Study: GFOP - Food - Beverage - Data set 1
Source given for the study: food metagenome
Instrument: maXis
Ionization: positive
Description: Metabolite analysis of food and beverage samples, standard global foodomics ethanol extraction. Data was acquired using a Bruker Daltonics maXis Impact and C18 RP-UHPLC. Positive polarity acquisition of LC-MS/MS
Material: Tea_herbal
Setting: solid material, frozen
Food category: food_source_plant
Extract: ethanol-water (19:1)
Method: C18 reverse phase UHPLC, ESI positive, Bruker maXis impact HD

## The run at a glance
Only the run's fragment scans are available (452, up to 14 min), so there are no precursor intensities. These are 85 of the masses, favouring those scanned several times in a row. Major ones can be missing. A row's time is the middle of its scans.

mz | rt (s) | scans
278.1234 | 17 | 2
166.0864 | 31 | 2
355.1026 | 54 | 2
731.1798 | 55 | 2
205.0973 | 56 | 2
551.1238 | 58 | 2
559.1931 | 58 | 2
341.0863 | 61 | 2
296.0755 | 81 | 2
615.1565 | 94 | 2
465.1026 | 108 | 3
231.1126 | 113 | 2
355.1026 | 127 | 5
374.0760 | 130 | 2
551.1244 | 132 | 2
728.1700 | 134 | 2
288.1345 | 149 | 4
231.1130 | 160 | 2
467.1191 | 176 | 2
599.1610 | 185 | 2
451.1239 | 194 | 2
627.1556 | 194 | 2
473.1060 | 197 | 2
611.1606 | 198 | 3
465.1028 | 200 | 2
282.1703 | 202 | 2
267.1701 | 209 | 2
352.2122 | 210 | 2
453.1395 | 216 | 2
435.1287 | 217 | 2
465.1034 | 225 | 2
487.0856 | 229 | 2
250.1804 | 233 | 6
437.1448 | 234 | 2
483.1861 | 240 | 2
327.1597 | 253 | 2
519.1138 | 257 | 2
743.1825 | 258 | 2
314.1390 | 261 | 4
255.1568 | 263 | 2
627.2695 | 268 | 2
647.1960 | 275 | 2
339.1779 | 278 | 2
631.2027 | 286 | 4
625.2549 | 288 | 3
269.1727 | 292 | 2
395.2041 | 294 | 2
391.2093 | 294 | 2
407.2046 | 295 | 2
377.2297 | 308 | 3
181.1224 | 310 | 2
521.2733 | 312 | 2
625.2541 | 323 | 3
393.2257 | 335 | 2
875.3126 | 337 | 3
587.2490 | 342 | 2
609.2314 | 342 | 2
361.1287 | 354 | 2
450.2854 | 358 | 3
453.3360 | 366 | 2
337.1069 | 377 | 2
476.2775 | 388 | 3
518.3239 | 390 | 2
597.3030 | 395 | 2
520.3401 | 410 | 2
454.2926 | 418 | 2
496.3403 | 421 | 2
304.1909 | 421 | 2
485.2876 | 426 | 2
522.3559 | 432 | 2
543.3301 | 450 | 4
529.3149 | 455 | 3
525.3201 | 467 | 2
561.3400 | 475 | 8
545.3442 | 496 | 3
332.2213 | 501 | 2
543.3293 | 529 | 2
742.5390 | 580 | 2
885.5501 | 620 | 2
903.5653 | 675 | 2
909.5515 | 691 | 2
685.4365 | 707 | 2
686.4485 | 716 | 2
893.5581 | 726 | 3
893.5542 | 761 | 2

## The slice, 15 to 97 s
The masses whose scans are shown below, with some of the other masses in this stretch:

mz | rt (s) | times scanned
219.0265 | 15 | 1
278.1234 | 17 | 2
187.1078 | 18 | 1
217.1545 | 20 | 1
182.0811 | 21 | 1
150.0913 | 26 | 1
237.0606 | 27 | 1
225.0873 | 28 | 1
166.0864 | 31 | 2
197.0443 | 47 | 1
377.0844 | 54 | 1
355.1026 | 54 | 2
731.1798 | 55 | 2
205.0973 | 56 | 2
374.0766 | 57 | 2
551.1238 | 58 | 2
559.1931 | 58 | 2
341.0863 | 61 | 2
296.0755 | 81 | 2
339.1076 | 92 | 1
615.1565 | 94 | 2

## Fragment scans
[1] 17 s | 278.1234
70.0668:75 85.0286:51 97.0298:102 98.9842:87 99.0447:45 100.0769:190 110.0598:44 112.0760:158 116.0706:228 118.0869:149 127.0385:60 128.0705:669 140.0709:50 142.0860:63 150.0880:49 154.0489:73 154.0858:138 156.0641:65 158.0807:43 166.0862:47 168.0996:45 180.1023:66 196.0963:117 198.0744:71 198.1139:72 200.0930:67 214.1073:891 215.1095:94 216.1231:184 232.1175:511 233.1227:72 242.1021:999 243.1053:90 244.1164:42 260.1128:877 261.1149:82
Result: Likely formula C11H19NO7 ([M+H]+, ion C11H20NO7+). Likely class: Carboxylic acids and derivatives.
Chance of each structure for C11H19NO7 [M+H]+:
O=C(CN1CCCC1C(=O)O)C(O)C(O)C(O)CO 0.25
O=C(O)C1CCCN1CC1(O)OCC(O)C(O)C1O 0.12
N-(1-Deoxy-1-fructosyl)proline, O=C(O)C1CCCN1CC1(O)OC(CO)C(O)C1O 0.07
O=C(O)C1CCCN1C1C(O)OC(CO)C(O)C1O 0.05
none of these 0.51
Peak formulas, by exact mass:
85.0286 C4H5O2+
99.0447 C5H7O2+
110.0598 C6H8NO+
112.0760 C6H10NO+
116.0706 C5H10NO2+
118.0869 C5H12NO2+
127.0385 C6H7O3+
128.0705 C6H10NO2+
140.0709 C7H10NO2+
142.0860 C7H12NO2+
154.0858 C8H12NO2+
158.0807 C7H12NO3+
166.0862 C9H12NO2+
180.1023 C10H14NO2+
196.0963 C10H14NO3+
214.1073 C10H16NO4+ loss of CH2O2 + H2O
216.1231 C10H18NO4+ loss of CH2O3
232.1175 C10H18NO5+ loss of CH2O2
242.1021 C11H16NO5+ loss of 2 H2O
260.1128 C11H18NO6+ loss of H2O

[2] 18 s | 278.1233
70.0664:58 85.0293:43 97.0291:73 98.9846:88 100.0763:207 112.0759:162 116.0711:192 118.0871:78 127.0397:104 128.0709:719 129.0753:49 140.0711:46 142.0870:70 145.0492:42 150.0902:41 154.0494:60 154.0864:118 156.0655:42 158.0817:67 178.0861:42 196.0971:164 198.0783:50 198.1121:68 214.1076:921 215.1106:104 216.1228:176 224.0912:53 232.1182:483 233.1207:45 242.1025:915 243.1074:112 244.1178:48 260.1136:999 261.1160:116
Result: Likely formula C11H19NO7 ([M+H]+, ion C11H20NO7+). Likely class: Carboxylic acids and derivatives.
Chance of each structure for C11H19NO7 [M+H]+:
O=C(CN1CCCC1C(=O)O)C(O)C(O)C(O)CO 0.25
O=C(O)C1CCCN1CC1(O)OCC(O)C(O)C1O 0.12
N-(1-Deoxy-1-fructosyl)proline, O=C(O)C1CCCN1CC1(O)OC(CO)C(O)C1O 0.07
O=C(O)C1CCCN1C1C(O)OC(CO)C(O)C1O 0.05
none of these 0.51
Peak formulas, by exact mass:
85.0293 C4H5O2+
97.0291 C5H5O2+
100.0763 C5H10NO+
112.0759 C6H10NO+
116.0711 C5H10NO2+
118.0871 C5H12NO2+
127.0397 C6H7O3+
128.0709 C6H10NO2+
140.0711 C7H10NO2+
142.0870 C7H12NO2+
145.0492 C6H9O4+
154.0864 C8H12NO2+
156.0655 C7H10NO3+
158.0817 C7H12NO3+
178.0861 C10H12NO2+
196.0971 C10H14NO3+
198.1121 C10H16NO3+ loss of CH4O4
214.1076 C10H16NO4+ loss of CH2O2 + H2O
216.1228 C10H18NO4+ loss of CH2O3
224.0912 C11H14NO4+ loss of 3 H2O
232.1182 C10H18NO5+ loss of CH2O2
242.1025 C11H16NO5+ loss of 2 H2O
260.1136 C11H18NO6+ loss of H2O

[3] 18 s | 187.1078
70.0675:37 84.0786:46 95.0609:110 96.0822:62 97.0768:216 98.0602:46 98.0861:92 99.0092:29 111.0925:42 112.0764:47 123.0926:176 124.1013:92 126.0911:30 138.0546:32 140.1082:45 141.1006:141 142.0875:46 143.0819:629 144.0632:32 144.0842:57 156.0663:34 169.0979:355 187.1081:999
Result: Likely formula C8H14N2O3 ([M+H]+, ion C8H15N2O3+). Likely class: Carboxylic acids and derivatives.
Peak formulas, by exact mass:
95.0609 C5H7N2+ loss of C3H8O3
97.0768 C5H9N2+ loss of C3H6O3
98.0602 C5H8NO+ loss of C3H7NO2
111.0925 C6H11N2+ loss of C2H4O3
112.0764 C6H10NO+ loss of C2H5NO2
123.0926 C7H11N2+ loss of CH2O2 + H2O
126.0911 C7H12NO+ loss of CH3NO2
138.0546 C7H8NO2+
143.0819 C6H11N2O2+ loss of C2H4O
156.0663 C7H10NO3+ loss of CH5N
169.0979 C8H13N2O2+ loss of H2O
187.1081 C8H15N2O3+ (precursor)

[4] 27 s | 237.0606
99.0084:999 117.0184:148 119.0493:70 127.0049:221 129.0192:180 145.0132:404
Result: Likely formula C8H12O8 ([M+H]+, ion C8H13O8+).
Chance of each structure for C8H12O8 [M+H]+:
2-(2-ethoxy-1-hydroxy-2-oxoethyl)-2-hydroxybutanedioic acid, CCOC(=O)C(O)C(O)(CC(=O)O)C(=O)O 0.18
CCOC(=O)C(O)(CC(=O)O)C(O)C(=O)O (in silico) 0.04
1-ethoxy-2-hydroxypropane-1,2,3-tricarboxylic acid, CCOC(C(=O)O)C(O)(CC(=O)O)C(=O)O 0.04
none of these 0.74
Peak formulas, by exact mass:
99.0084 C4H3O3+
117.0184 C4H5O4+
129.0192 C5H5O4+
145.0132 C5H5O5+ loss of C3H8O3

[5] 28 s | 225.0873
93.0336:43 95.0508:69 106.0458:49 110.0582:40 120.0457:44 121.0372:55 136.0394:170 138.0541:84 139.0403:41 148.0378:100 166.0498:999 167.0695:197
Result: Composition C10H13N2O4+; not identified further. A better scan would help confirm this.
Peak formulas, by exact mass:
93.0336 C6H5O+
136.0394 C7H6NO2+ loss of C3H7NO2
166.0498 C8H8NO3+ loss of C2H5NO
167.0695 C9H11O3+ loss of CH2N2O

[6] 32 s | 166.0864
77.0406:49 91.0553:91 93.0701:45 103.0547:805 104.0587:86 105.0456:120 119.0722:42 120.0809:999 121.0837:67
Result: Level 2: Phenylalanine | C9H11NO2 | [M+H]+ | NC(Cc1ccccc1)C(=O)O. Class: Organic acids and derivatives / Carboxylic acids and derivatives.
Peak formulas, by exact mass:
91.0553 C7H7+ benzyl/tropylium
93.0701 C7H9+ loss of C2H3NO2
103.0547 C8H7+ loss of CH5NO2
120.0809 C8H10N+ phenylalanine immonium

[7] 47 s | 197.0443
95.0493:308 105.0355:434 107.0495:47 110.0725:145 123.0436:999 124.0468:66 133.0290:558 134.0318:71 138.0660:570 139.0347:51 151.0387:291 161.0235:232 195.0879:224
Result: Likely formula C9H8O5 ([M+H]+, ion C9H9O5+).
Peak formulas, by exact mass:
95.0493 C6H7O+
107.0495 C7H7O+ loss of C2H2O4
123.0436 C7H7O2+ loss of C2H2O3
133.0290 C8H5O2+ loss of CH2O2 + H2O
151.0387 C8H7O3+ loss of CH2O2
161.0235 C9H5O3+ loss of 2 H2O

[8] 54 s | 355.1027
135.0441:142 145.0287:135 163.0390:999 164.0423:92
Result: [M+H]+, C16H18O9, O=C(C=Cc1ccc(O)c(O)c1)OC1CC(O)(C(=O)O)CC(O)C1O, Chlorogenic Acid [level 2] Alternative with the same formula: Cryptochlorogenic acid (O=C(C=Cc1ccc(O)c(O)c1)OC1C(O)CC(O)(C(=O)O)CC1O). Class: Organic oxygen compounds / Organooxygen compounds.
Peak formulas, by exact mass:
135.0441 C8H7O2+
145.0287 C9H5O2+
163.0390 C9H7O3+

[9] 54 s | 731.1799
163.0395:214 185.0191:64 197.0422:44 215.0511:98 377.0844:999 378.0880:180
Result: Appears at about the same time as scan 8, and together they fit one molecule, C16H18O9, as [M+H]+ there and [2M+Na]+ here. The ion is then C32H36NaO18+.
Peak formulas, by exact mass:
163.0395 C9H7O3+
197.0422 C7H10NaO5+
377.0844 C16H18NaO9+

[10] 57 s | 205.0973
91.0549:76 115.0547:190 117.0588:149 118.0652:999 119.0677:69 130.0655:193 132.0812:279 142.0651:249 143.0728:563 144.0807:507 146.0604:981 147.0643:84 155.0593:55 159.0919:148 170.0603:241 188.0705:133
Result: Putatively Tryptophan (C11H12N2O2, [M+H]+): C(N)(Cc1c[nH]c2ccccc12)C(=O)O Regioisomers cannot be ruled out by MS2. Belongs to Indoles and derivatives.
Peak formulas, by exact mass:
91.0549 C7H7+
115.0547 C9H7+ loss of C2H6N2O2
118.0652 C8H8N+ loss of C3H5NO2
130.0655 C9H8N+ indolylmethyl (quinolinium)
132.0812 C9H10N+ loss of C2H3NO2
142.0651 C10H8N+ loss of CH5NO2
143.0728 C10H9N+•
144.0807 C10H10N+ loss of CH3NO2
146.0604 C9H8NO+ loss of C2H5NO
159.0919 C10H11N2+ tryptophan immonium
170.0603 C11H8NO+ loss of H2O + NH3
188.0705 C11H10NO2+ loss of NH3

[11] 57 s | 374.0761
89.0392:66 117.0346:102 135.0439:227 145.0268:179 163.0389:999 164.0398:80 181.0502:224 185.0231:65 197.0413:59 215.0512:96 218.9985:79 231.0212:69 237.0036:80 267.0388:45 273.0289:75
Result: Small ions: 89.0392 C7H5+.

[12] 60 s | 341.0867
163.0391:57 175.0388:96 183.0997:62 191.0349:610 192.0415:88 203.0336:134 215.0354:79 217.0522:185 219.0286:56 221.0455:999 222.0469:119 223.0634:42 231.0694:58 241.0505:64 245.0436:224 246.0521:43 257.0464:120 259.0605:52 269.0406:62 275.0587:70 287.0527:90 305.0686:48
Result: Likely formula C15H16O9 ([M+H]+, ion C15H17O9+).
Chance of each structure for C15H16O9 [M+H]+:
O=c1ccoc2cc(O)c(C3OC(CO)C(O)C(O)C3O)c(O)c12 0.07
O=c1ccoc2c(C3OC(CO)C(O)C(O)C3O)c(O)cc(O)c12 0.04
6-c-beta-d-glucopyranosyl-5,7-dihydroxycoumarin, O=c1ccc2c(O)c(C3OC(CO)C(O)C(O)C3O)c(O)cc2o1 0.04
none of these 0.85
Peak formulas, by exact mass:
163.0391 C9H7O3+
175.0388 C10H7O3+
191.0349 C10H7O4+
203.0336 C11H7O4+
219.0286 C11H7O5+
221.0455 C11H9O5+
241.0505 C14H9O4+
259.0605 C14H11O5+

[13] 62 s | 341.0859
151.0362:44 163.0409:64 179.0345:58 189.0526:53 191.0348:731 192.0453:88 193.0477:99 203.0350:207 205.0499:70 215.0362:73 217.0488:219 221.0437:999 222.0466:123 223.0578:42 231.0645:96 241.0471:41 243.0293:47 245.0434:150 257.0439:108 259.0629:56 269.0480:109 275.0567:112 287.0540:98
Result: Likely formula C15H16O9 ([M+H]+, ion C15H17O9+).
Chance of each structure for C15H16O9 [M+H]+:
O=c1ccoc2cc(O)c(C3OC(CO)C(O)C(O)C3O)c(O)c12 0.07
O=c1ccoc2c(C3OC(CO)C(O)C(O)C3O)c(O)cc(O)c12 0.04
6-c-beta-d-glucopyranosyl-5,7-dihydroxycoumarin, O=c1ccc2c(O)c(C3OC(CO)C(O)C(O)C3O)c(O)cc2o1 0.04
none of these 0.85
Peak formulas, by exact mass:
179.0345 C9H7O4+
191.0348 C10H7O4+
203.0350 C11H7O4+
205.0499 C11H9O4+
217.0488 C12H9O4+
221.0437 C11H9O5+
231.0645 C13H11O4+
243.0293 C13H7O5+
257.0439 C14H9O5+

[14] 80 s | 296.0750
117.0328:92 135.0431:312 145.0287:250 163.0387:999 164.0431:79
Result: Composition C13H14NO7+; not identified further. Likely class: Carboxylic acids and derivatives.
Peak formulas, by exact mass:
117.0328 C8H5O+
145.0287 C9H5O2+
163.0387 C9H7O3+

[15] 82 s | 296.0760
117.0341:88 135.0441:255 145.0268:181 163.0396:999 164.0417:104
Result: Composition C13H14NO7+; not identified further. Likely class: Carboxylic acids and derivatives.
Peak formulas, by exact mass:
117.0341 C8H5O+
135.0441 C8H7O2+
163.0396 C9H7O3+

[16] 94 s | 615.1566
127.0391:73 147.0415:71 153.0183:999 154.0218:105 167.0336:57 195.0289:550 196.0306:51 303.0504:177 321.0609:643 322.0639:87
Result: Composition C26H31O17+; not identified further. Likely class: Flavonoids.
Peak formulas, by exact mass:
127.0391 C6H7O3+
153.0183 C7H5O4+
167.0336 C8H7O4+
195.0289 C9H7O5+
303.0504 C15H11O7+
321.0609 C15H13O8+

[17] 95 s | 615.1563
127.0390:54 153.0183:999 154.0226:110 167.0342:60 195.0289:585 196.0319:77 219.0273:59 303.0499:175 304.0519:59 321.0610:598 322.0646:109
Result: Composition C26H31O17+; not identified further. Likely class: Flavonoids.
Peak formulas, by exact mass:
127.0390 C6H7O3+
153.0183 C7H5O4+
167.0342 C8H7O4+
195.0289 C9H7O5+
303.0499 C15H11O7+
321.0610 C15H13O8+

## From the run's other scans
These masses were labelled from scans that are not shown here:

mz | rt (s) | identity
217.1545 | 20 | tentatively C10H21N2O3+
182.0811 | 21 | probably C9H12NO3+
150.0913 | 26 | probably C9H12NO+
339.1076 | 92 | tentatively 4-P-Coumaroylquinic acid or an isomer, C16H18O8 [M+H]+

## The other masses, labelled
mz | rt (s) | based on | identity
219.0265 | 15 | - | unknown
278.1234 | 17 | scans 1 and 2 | probably C11H19NO7 [M+H]+
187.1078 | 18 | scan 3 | probably C8H14N2O3 [M+H]+
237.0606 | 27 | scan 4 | probably C8H12O8 [M+H]+
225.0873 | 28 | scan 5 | probably C10H13N2O4+
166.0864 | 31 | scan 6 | putatively Phenylalanine, C9H11NO2 [M+H]+
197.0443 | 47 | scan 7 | probably C9H8O5 [M+H]+
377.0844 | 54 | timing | probably [M+Na]+ of the molecule that gives 355.1026 (putatively Chlorogenic Acid or an isomer)
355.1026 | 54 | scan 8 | putatively Chlorogenic Acid or an isomer, C16H18O9 [M+H]+
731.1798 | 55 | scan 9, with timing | probably [2M+Na]+ of the molecule that gives 355.1026 (putatively Chlorogenic Acid or an isomer)
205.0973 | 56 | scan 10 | putatively Tryptophan, C11H12N2O2 [M+H]+
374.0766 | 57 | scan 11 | unknown
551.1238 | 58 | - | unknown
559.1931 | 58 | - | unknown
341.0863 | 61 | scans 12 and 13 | probably C15H16O9 [M+H]+
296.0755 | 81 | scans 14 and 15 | C13H14NO7+
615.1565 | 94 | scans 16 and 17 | C26H31O17+

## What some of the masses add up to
- At 54 s, 3 masses probably come from one molecule, putatively Chlorogenic Acid or an isomer (C16H18O9): 355.1026 [M+H]+, 377.0844 [M+Na]+ and 731.1798 [2M+Na]+.